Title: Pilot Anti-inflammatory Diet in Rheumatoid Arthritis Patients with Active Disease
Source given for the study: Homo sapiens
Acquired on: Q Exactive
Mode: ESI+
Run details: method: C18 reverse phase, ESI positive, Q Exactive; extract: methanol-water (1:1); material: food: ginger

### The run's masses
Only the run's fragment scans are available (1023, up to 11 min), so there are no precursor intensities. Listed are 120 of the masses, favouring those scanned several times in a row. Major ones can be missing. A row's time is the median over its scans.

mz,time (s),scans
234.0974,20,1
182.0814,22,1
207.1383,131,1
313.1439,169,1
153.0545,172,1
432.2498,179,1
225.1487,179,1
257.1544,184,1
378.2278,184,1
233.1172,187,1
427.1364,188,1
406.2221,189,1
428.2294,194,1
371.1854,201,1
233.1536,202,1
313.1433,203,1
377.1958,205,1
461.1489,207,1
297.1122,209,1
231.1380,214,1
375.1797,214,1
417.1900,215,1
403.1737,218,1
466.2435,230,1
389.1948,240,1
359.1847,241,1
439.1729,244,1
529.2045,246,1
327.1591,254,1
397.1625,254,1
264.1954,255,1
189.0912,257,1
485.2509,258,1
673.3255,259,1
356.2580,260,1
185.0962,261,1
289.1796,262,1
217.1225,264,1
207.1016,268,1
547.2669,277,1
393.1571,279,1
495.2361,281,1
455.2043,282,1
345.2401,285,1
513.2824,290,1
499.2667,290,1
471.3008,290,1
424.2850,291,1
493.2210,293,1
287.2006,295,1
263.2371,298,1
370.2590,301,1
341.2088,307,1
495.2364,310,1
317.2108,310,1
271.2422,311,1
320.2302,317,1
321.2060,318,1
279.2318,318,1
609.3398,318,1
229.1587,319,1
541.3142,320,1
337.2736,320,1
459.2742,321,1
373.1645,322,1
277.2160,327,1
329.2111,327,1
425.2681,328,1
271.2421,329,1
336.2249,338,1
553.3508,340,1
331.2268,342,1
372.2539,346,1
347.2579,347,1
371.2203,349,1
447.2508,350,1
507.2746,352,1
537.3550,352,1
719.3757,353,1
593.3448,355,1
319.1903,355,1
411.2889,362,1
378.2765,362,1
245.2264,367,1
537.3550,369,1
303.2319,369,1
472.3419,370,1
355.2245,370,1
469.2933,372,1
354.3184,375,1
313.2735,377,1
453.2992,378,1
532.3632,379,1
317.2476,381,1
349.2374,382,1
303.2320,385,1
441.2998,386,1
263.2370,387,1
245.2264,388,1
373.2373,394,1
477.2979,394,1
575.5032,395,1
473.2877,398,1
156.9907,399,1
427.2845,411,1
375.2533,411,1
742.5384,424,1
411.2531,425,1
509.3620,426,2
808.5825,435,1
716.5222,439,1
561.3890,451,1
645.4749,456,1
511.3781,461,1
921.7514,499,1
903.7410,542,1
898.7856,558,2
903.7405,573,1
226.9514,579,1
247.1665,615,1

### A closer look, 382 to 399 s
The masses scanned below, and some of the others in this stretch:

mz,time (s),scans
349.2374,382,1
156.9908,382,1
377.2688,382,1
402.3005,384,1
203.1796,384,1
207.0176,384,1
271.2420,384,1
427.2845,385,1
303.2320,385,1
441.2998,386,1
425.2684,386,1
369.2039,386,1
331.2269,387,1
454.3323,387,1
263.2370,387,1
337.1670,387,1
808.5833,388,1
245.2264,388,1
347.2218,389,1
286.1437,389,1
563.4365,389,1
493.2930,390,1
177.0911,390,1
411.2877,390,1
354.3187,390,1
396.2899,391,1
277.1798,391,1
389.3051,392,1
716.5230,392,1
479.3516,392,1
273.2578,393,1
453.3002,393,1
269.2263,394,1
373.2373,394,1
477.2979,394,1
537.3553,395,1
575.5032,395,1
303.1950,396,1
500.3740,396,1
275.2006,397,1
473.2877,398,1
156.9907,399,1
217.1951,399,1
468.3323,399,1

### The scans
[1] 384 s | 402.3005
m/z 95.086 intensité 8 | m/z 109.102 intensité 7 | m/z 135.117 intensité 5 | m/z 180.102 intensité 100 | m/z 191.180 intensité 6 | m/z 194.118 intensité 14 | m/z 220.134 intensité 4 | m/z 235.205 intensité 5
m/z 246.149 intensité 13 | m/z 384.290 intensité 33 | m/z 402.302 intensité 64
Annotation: The ion is C25H40NO3+.
Annotated peaks: 402.302 C25H40NO3+ (precursor) | 384.290 C25H38NO2+ loss of H2O | 246.149 C15H20NO2+ | 235.205 C16H27O+ | 220.134 C13H18NO2+ | 194.118 C11H16NO2+ | 191.180 C14H23+ | 180.102 C10H14NO2+ | 135.117 C10H15+ | 109.102 C8H13+ | 95.086 C7H11+

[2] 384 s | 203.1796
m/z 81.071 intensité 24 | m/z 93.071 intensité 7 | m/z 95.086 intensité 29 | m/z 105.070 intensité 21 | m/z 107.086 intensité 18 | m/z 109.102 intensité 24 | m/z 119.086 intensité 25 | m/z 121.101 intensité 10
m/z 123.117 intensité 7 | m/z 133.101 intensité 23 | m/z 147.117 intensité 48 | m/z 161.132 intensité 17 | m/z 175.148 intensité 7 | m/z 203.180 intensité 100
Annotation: The ion is C15H23+.
Annotated peaks: 203.180 C15H23+ (precursor) | 175.148 C13H19+ loss of C2H4 | 161.132 C12H17+ loss of C3H6 | 147.117 C11H15+ loss of C4H8 | 133.101 C10H13+ loss of C5H10 | 123.117 C9H15+ loss of C6H8 | 121.101 C9H13+ loss of C6H10 | 119.086 C9H11+ loss of C6H12 | 109.102 C8H13+ loss of C7H10 | 107.086 C8H11+ loss of C7H12 | 105.070 C8H9+ loss of C7H14 | 95.086 C7H11+ | 93.071 C7H9+ | 81.071 C6H9+

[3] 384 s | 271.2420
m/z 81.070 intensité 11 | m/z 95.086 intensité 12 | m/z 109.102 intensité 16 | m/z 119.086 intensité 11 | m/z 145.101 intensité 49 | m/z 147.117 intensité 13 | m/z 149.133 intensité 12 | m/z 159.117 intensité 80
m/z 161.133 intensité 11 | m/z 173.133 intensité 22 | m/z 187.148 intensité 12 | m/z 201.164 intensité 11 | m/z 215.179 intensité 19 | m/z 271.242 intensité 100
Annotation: The ion is C20H31+.
Annotated peaks: 271.242 C20H31+ (precursor) | 215.179 C16H23+ loss of C4H8 | 201.164 C15H21+ loss of C5H10 | 187.148 C14H19+ loss of C6H12 | 173.133 C13H17+ loss of C7H14 | 161.133 C12H17+ | 159.117 C12H15+ | 149.133 C11H17+ | 147.117 C11H15+ | 145.101 C11H13+ | 119.086 C9H11+ | 109.102 C8H13+ | 95.086 C7H11+ | 81.070 C6H9+

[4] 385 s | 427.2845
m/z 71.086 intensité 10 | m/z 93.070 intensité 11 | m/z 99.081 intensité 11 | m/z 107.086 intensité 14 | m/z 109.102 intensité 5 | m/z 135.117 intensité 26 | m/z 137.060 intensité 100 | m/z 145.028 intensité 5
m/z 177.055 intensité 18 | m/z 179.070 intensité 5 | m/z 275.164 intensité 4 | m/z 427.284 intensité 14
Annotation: The ion is C27H39O4+.
Annotated peaks: 427.284 C27H39O4+ (precursor) | 275.164 C17H23O3+ | 179.070 C10H11O3+ | 177.055 C10H9O3+ | 145.028 C9H5O2+ | 135.117 C10H15+ | 109.102 C8H13+ | 107.086 C8H11+ | 99.081 C6H11O+ | 93.070 C7H9+ | 71.086 C5H11+

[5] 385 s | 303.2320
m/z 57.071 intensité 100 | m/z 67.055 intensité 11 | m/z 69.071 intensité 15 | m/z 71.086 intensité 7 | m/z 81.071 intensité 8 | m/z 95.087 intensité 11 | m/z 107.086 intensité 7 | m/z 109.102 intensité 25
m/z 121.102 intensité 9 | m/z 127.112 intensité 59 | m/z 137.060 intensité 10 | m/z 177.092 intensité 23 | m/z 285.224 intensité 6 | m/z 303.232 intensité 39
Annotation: The ion is C20H31O2+.
Annotated peaks: 303.232 C20H31O2+ (precursor) | 177.092 C11H13O2+ | 127.112 C8H15O+ | 121.102 C9H13+ | 109.102 C8H13+ | 107.086 C8H11+ | 95.087 C7H11+ | 81.071 C6H9+ | 71.086 C5H11+ | 69.071 C5H9+ | 67.055 C5H7+ | 57.071 C4H9+

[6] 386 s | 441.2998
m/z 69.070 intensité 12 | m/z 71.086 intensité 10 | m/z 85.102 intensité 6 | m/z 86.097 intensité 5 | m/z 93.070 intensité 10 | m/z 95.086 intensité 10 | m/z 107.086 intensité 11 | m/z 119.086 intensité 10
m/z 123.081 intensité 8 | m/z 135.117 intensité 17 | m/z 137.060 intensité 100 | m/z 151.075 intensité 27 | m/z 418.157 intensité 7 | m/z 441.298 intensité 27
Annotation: The ion is C28H41O4+.
Annotated peaks: 441.298 C28H41O4+ (precursor) | 151.075 C9H11O2+ | 135.117 C10H15+ | 123.081 C8H11O+ | 119.086 C9H11+ | 107.086 C8H11+ | 95.086 C7H11+ | 93.070 C7H9+ | 85.102 C6H13+ | 71.086 C5H11+ | 69.070 C5H9+

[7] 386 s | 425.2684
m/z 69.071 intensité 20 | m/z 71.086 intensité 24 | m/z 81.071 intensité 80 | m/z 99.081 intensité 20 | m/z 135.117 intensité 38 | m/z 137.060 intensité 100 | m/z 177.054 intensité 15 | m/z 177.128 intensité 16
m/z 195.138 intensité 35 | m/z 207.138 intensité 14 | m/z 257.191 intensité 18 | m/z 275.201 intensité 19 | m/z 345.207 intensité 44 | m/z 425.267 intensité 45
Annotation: Likely formula C27H36O4 ([M+H]+, ion C27H37O4+).
Annotated peaks: 425.267 C27H37O4+ (precursor) | 345.207 C21H29O4+ loss of C6H8 | 275.201 C18H27O2+ | 257.191 C18H25O+ | 207.138 C13H19O2+ | 195.138 C12H19O2+ | 177.128 C12H17O+ | 135.117 C10H15+ | 99.081 C6H11O+ | 81.071 C6H9+ | 71.086 C5H11+ | 69.071 C5H9+

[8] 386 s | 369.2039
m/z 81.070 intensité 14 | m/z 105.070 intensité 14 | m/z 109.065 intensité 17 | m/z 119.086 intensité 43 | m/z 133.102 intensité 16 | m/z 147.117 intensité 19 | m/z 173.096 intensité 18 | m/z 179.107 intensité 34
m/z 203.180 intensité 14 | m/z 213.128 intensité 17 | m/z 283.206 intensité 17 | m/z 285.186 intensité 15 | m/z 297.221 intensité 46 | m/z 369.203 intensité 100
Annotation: Ion formula probably C21H30NaO4+.
Ranked candidates for C21H30O4 [M+Na]+: 0.10 Corticosterone, CC12CCC(=O)C=C1CCC1C2C(O)CC2(C)C(C(=O)CO)CCC12 | 0.05 Algestone, CC(=O)C1(O)C(O)CC2C3CCC4=CC(=O)CCC4(C)C3CCC21C | 0.03 C=C1CCC2OC2(C)CCC2C1CC2(C)C(=O)C=CC(C)(C)C(=O)O | 0.82 not listed
Annotated peaks: 369.203 C21H30NaO4+ (precursor) | 285.186 C19H25O2+ loss of C2H5NaO2 | 283.206 C20H27O+ loss of CH3NaO3 | 213.128 C15H17O+ | 203.180 C15H23+ | 179.107 C11H15O2+ | 173.096 C12H13O+ | 147.117 C11H15+ | 133.102 C10H13+ | 119.086 C9H11+ | 109.065 C7H9O+ | 105.070 C8H9+ | 81.070 C6H9+

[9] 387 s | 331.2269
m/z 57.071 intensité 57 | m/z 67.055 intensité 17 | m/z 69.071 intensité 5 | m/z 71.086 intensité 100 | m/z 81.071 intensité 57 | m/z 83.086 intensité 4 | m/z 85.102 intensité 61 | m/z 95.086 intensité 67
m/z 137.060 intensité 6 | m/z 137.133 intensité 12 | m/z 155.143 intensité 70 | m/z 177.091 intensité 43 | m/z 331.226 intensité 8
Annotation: The ion is C21H31O3+.
Annotated peaks: 331.226 C21H31O3+ (precursor) | 177.091 C11H13O2+ | 155.143 C10H19O+ | 137.133 C10H17+ | 95.086 C7H11+ | 85.102 C6H13+ | 83.086 C6H11+ | 81.071 C6H9+ | 71.086 C5H11+ | 69.071 C5H9+ | 67.055 C5H7+ | 57.071 C4H9+

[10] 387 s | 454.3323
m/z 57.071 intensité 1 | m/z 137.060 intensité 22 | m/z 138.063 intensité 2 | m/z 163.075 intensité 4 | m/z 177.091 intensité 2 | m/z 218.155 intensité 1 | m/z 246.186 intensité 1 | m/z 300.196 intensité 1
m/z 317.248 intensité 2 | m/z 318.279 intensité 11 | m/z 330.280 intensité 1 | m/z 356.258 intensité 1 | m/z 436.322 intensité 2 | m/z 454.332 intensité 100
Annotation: The ion is C29H44NO3+. Class: Phenols.
Annotated peaks: 454.332 C29H44NO3+ (precursor) | 436.322 C29H42NO2+ loss of H2O | 356.258 C23H34NO2+ loss of C6H10O | 330.280 C22H36NO+ | 318.279 C21H36NO+ | 317.248 C21H33O2+ | 300.196 C19H26NO2+ | 246.186 C16H24NO+ | 218.155 C14H20NO+ | 177.091 C11H13O2+ | 163.075 C10H11O2+ | 57.071 C4H9+

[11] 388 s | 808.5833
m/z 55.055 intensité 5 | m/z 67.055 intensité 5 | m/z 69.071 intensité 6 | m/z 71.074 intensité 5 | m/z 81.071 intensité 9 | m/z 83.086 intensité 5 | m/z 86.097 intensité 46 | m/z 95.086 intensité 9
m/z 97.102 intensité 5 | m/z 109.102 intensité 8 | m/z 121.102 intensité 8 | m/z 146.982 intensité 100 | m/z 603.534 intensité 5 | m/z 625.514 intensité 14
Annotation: Likely formula C44H84NO8P ([M+Na]+, ion C44H84NNaO8P+). Class: Glycerophospholipids.
Annotated peaks: 146.982 C2H5NaO4P+ | 121.102 C9H13+ | 109.102 C8H13+ | 97.102 C7H13+ | 95.086 C7H11+ | 86.097 C5H12N+ | 83.086 C6H11+ | 81.071 C6H9+ | 69.071 C5H9+ | 67.055 C5H7+ | 55.055 C4H7+

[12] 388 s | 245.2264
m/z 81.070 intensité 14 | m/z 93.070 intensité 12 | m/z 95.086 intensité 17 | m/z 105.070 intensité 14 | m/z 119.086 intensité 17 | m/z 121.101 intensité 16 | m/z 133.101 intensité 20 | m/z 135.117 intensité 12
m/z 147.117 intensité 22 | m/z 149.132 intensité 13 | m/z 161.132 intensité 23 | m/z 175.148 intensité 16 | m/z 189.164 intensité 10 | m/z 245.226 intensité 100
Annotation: The ion is C18H29+.
Annotated peaks: 245.226 C18H29+ (precursor) | 189.164 C14H21+ loss of C4H8 | 175.148 C13H19+ loss of C5H10 | 161.132 C12H17+ loss of C6H12 | 149.132 C11H17+ loss of C7H12 | 147.117 C11H15+ loss of C7H14 | 135.117 C10H15+ | 133.101 C10H13+ | 121.101 C9H13+ | 119.086 C9H11+ | 105.070 C8H9+ | 95.086 C7H11+ | 93.070 C7H9+ | 81.070 C6H9+

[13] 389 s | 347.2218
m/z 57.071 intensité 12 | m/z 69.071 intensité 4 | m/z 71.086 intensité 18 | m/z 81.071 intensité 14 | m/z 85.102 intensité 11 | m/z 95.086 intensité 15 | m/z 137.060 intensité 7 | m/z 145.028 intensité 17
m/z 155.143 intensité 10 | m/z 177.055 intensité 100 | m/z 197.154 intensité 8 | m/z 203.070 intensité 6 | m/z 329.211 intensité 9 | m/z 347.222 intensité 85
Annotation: The ion is C21H31O4+.
Annotated peaks: 347.222 C21H31O4+ (precursor) | 329.211 C21H29O3+ loss of H2O | 203.070 C12H11O3+ | 197.154 C12H21O2+ | 177.055 C10H9O3+ | 155.143 C10H19O+ | 145.028 C9H5O2+ | 95.086 C7H11+ | 85.102 C6H13+ | 81.071 C6H9+ | 71.086 C5H11+ | 69.071 C5H9+ | 57.071 C4H9+

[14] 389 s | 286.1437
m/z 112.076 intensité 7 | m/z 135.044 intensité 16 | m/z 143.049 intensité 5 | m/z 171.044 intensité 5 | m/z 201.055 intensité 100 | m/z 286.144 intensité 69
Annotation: Level 2: Piperine | C17H19NO3 | [M+H]+ | O=C(C=CC=Cc1ccc2c(c1)OCO2)N1CCCCC1.
Annotated peaks: 286.144 C17H20NO3+ (precursor) | 201.055 C12H9O3+ (*C(=O)C=CC=Cc1ccc2c(c1)OCO2) | 171.044 C11H7O2+ | 143.049 C10H7O+ | 135.044 C8H7O2+ | 112.076 C6H10NO+ (*C(=O)N1CCCCC1)

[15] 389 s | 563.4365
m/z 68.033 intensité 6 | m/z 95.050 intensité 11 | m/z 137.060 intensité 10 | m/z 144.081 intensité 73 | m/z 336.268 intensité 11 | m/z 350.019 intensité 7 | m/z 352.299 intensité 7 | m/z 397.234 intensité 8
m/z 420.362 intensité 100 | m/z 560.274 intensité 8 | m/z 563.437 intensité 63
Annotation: Small ions: 144.081 C10H10N+, 95.050 C6H7O+.

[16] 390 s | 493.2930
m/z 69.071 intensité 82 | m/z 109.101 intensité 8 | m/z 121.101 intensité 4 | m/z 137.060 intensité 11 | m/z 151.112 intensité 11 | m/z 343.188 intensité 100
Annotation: Candidate ion formulas, none certain: C24H46O8P+, score 0.53; C29H42NaO5+, score 0.10. The first would be C24H45O8P as [M+H]+. If C24H46O8P+: peaks explained: 343.188 C14H32O7P+, 151.112 C10H15O+, 121.101 C9H13+, 109.101 C8H13+, 69.071 C5H9+.

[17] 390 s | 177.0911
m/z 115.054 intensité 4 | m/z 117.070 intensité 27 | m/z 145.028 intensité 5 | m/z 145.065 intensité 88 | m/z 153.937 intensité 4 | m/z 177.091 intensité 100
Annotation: The ion is C11H13O2+.
Annotated peaks: 177.091 C11H13O2+ (precursor) | 145.065 C10H9O+ loss of CH4O | 117.070 C9H9+ loss of C2H4O2 | 115.054 C9H7+ loss of C2H6O2

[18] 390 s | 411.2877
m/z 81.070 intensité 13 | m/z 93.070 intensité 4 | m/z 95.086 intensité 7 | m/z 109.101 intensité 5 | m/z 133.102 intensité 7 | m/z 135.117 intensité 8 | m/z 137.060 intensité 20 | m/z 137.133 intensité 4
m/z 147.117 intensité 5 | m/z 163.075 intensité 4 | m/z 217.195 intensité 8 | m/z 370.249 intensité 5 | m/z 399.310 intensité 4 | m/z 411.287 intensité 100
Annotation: The ion is C25H40NaO3+. Another ion of the same compound would help confirm this.
Annotated peaks: 411.287 C25H40NaO3+ (precursor) | 370.249 C22H35NaO3+• | 217.195 C16H25+ | 163.075 C10H11O2+ | 147.117 C11H15+ | 137.133 C10H17+ | 135.117 C10H15+ | 133.102 C10H13+ | 109.101 C8H13+ | 95.086 C7H11+ | 93.070 C7H9+ | 81.070 C6H9+

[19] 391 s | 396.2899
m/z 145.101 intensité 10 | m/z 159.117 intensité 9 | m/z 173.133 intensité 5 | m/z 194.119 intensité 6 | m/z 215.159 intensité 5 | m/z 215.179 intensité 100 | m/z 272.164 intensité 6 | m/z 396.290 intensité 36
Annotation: Ion formula probably C26H38NO2+.
Annotated peaks: 396.290 C26H38NO2+ (precursor) | 272.164 C17H22NO2+ | 215.179 C16H23+ | 173.133 C13H17+ | 159.117 C12H15+ | 145.101 C11H13+

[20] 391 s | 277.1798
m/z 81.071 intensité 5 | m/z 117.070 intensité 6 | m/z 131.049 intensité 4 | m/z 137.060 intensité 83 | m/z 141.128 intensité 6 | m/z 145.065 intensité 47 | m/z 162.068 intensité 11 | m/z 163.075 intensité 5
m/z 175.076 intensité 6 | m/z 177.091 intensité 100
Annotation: [M+H-H2O]+, C17H26O4, CCCCCC(O)CC(=O)CCc1ccc(O)c(OC)c1, 6-Gingerol [level 2]. Class: Benzenoids > Phenols.
Annotated peaks: 177.091 C11H13O2+ | 175.076 C11H11O2+ | 163.075 C10H11O2+ | 162.068 C10H10O2+• | 145.065 C10H9O+ | 141.128 C9H17O+ | 117.070 C9H9+

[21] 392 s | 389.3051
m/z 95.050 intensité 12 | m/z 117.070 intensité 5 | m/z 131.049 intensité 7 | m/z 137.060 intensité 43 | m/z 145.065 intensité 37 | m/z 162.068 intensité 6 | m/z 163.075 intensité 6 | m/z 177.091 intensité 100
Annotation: The ion is C25H41O3+.
Annotated peaks: 177.091 C11H13O2+ | 163.075 C10H11O2+ | 145.065 C10H9O+ | 131.049 C9H7O+ | 117.070 C9H9+ | 95.050 C6H7O+

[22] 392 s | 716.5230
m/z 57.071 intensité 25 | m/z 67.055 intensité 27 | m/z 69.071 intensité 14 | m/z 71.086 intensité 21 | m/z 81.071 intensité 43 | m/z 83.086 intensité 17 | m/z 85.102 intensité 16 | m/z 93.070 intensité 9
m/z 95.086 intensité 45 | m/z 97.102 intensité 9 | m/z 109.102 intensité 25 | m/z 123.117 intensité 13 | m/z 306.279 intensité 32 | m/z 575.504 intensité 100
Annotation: Fragments are those of a phosphatidylethanolamine. Mass fits PE 34:2, C39H74NO8P, as [M+H]+.
Annotated peaks: 575.504 C37H67O4+ | 306.279 C20H36NO+ | 123.117 C9H15+ | 109.102 C8H13+ | 97.102 C7H13+ | 95.086 C7H11+ | 93.070 C7H9+ | 85.102 C6H13+ | 83.086 C6H11+ | 81.071 C6H9+ | 71.086 C5H11+ | 69.071 C5H9+ | 67.055 C5H7+ | 57.071 C4H9+

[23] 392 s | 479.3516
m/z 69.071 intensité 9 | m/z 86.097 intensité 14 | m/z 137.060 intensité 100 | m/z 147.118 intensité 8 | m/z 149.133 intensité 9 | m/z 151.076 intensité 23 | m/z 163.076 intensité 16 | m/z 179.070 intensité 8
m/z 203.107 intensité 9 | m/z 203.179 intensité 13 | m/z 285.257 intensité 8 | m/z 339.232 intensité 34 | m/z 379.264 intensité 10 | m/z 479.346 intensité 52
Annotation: Small ions: 151.076 C9H11O2+, 149.133 C11H17+, 86.097 C5H12N+.

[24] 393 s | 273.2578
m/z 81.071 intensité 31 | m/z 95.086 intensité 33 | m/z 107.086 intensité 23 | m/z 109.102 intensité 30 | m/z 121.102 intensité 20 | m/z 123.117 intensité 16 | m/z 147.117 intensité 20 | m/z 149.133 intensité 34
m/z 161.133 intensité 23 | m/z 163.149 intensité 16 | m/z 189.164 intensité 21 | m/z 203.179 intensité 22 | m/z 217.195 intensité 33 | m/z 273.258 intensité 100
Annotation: The ion is C20H33+.
Annotated peaks: 273.258 C20H33+ (precursor) | 217.195 C16H25+ loss of C4H8 | 203.179 C15H23+ loss of C5H10 | 189.164 C14H21+ loss of C6H12 | 163.149 C12H19+ | 161.133 C12H17+ | 149.133 C11H17+ | 147.117 C11H15+ | 123.117 C9H15+ | 121.102 C9H13+ | 109.102 C8H13+ | 107.086 C8H11+ | 95.086 C7H11+ | 81.071 C6H9+

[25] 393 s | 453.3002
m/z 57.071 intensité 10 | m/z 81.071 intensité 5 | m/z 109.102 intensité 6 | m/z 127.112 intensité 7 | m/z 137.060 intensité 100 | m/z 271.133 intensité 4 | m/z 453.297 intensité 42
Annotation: Likely formula C29H40O4 ([M+H]+, ion C29H41O4+).
Ranked candidates for C29H40O4 [M+H]+: 0.22 COc1cc(CCC(=O)C2CCC3C4CC=C5CC(O)CCC5(C)C4CCC23C)ccc1O (in silico) | 0.78 not listed
Annotated peaks: 453.297 C29H41O4+ (precursor) | 271.133 C17H19O3+ | 127.112 C8H15O+ | 109.102 C8H13+ | 81.071 C6H9+ | 57.071 C4H9+

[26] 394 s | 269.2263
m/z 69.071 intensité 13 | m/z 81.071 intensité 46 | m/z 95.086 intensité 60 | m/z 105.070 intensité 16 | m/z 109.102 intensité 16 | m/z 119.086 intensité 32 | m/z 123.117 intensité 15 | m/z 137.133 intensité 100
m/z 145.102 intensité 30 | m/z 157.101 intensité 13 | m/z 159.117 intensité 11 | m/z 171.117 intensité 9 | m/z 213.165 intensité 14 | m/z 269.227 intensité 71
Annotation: The ion is C20H29+.
Annotated peaks: 269.227 C20H29+ (precursor) | 213.165 C16H21+ loss of C4H8 | 171.117 C13H15+ loss of C7H14 | 159.117 C12H15+ | 157.101 C12H13+ | 145.102 C11H13+ | 137.133 C10H17+ | 123.117 C9H15+ | 119.086 C9H11+ | 109.102 C8H13+ | 105.070 C8H9+ | 95.086 C7H11+ | 81.071 C6H9+ | 69.071 C5H9+

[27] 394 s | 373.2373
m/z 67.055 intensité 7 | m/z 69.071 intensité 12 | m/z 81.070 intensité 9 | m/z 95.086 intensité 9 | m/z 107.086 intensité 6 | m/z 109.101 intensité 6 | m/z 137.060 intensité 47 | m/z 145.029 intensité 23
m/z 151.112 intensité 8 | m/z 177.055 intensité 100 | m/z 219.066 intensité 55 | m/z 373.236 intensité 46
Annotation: Ion formula probably C23H33O4+.
Annotated peaks: 373.236 C23H33O4+ (precursor) | 219.066 C12H11O4+ | 177.055 C10H9O3+ | 151.112 C10H15O+ | 145.029 C9H5O2+ | 109.101 C8H13+ | 107.086 C8H11+ | 95.086 C7H11+ | 81.070 C6H9+ | 69.071 C5H9+ | 67.055 C5H7+

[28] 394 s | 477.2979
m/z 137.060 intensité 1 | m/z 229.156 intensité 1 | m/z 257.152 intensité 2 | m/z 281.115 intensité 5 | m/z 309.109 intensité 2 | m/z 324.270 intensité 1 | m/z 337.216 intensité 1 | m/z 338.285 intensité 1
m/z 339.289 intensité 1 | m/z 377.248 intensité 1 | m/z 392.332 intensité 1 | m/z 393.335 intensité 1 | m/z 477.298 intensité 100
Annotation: Candidate ion formulas, none certain: C29H42NaO4+, score 0.10.

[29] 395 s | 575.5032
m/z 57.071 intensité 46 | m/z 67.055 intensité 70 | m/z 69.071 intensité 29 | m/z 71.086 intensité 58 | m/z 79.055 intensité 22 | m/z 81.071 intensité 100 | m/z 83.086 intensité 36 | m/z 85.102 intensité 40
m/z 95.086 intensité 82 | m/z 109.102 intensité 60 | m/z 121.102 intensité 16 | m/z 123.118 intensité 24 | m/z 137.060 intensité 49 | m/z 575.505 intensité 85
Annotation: Ion formula probably C37H67O4+. Class: Glycerolipids. This scan alone may not settle the call.
Annotated peaks: 575.505 C37H67O4+ (precursor) | 123.118 C9H15+ | 121.102 C9H13+ | 109.102 C8H13+ | 95.086 C7H11+ | 85.102 C6H13+ | 83.086 C6H11+ | 81.071 C6H9+ | 79.055 C6H7+ | 71.086 C5H11+ | 69.071 C5H9+ | 67.055 C5H7+ | 57.071 C4H9+

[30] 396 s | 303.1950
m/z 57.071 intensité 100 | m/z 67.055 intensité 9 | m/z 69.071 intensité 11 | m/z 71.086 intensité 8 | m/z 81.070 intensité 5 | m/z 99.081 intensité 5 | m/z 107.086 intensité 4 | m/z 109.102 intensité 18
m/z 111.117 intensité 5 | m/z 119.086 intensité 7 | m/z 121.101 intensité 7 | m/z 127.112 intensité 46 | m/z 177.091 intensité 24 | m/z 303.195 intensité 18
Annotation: The ion is C19H27O3+.
Annotated peaks: 303.195 C19H27O3+ (precursor) | 177.091 C11H13O2+ | 127.112 C8H15O+ | 121.101 C9H13+ | 119.086 C9H11+ | 111.117 C8H15+ | 109.102 C8H13+ | 107.086 C8H11+ | 99.081 C6H11O+ | 81.070 C6H9+ | 71.086 C5H11+ | 69.071 C5H9+ | 67.055 C5H7+ | 57.071 C4H9+

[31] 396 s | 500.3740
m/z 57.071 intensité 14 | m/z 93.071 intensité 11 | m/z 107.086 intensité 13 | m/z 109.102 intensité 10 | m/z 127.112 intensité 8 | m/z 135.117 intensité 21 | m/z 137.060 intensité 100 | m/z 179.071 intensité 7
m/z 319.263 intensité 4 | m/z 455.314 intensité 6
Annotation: Ion formula probably C31H50NO4+.
Annotated peaks: 319.263 C21H35O2+ | 179.071 C10H11O3+ | 135.117 C10H15+ | 127.112 C8H15O+ | 109.102 C8H13+ | 107.086 C8H11+ | 93.071 C7H9+ | 57.071 C4H9+

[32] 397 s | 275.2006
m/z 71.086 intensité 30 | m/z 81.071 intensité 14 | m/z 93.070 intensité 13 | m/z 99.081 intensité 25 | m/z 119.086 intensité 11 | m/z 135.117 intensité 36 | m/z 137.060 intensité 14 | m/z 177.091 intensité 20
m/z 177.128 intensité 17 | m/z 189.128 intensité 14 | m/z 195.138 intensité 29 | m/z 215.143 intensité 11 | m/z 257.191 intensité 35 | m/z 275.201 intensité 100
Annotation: The ion is C18H27O2+.
Annotated peaks: 275.201 C18H27O2+ (precursor) | 257.191 C18H25O+ loss of H2O | 215.143 C15H19O+ loss of C3H8O | 195.138 C12H19O2+ loss of C6H8 | 189.128 C13H17O+ loss of C5H10O | 177.128 C12H17O+ loss of C6H10O | 177.091 C11H13O2+ loss of C7H14 | 135.117 C10H15+ | 119.086 C9H11+ | 99.081 C6H11O+ | 93.070 C7H9+ | 81.071 C6H9+ | 71.086 C5H11+

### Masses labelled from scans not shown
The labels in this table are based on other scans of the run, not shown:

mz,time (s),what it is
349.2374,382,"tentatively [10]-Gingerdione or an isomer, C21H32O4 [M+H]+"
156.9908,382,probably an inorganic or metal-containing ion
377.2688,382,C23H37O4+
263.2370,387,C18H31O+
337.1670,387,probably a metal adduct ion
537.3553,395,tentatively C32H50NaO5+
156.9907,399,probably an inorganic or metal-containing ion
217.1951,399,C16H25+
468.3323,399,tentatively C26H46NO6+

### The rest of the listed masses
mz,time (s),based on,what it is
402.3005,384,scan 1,C25H40NO3+
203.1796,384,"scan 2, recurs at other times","C15H23+ (perhaps background, or a peak's tail)"
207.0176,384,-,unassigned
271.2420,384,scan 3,C20H31+
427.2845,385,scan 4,C27H39O4+
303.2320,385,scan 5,C20H31O2+
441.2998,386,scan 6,C28H41O4+
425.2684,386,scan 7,probably C27H36O4 [M+H]+
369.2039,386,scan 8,tentatively C21H30NaO4+
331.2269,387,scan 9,C21H31O3+
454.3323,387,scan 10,C29H44NO3+
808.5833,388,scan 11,probably C44H84NO8P [M+Na]+
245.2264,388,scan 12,C18H29+
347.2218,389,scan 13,C21H31O4+
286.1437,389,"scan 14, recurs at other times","putatively Piperine, C17H19NO3 [M+H]+ (perhaps background, or a peak's tail)"
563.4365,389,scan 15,unassigned
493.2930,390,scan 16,unassigned
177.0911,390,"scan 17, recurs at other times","C11H13O2+ (perhaps background, or a peak's tail)"
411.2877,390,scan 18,probably C25H40NaO3+
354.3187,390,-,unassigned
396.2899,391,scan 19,tentatively C26H38NO2+
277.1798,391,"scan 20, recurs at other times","putatively 6-Gingerol, C17H26O4 [M+H-H2O]+ (perhaps background, or a peak's tail)"
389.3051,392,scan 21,C25H41O3+
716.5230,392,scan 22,"PE 34:2, C39H74NO8P [M+H]+"
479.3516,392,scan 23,unassigned
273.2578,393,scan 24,C20H33+
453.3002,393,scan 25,probably C29H40O4 [M+H]+
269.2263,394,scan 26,C20H29+
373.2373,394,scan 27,tentatively C23H33O4+
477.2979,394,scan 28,unassigned
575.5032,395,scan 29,tentatively C37H67O4+
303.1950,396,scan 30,C19H27O3+
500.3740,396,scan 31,tentatively C31H50NO4+
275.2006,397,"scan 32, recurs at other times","C18H27O2+ (perhaps background, or a peak's tail)"
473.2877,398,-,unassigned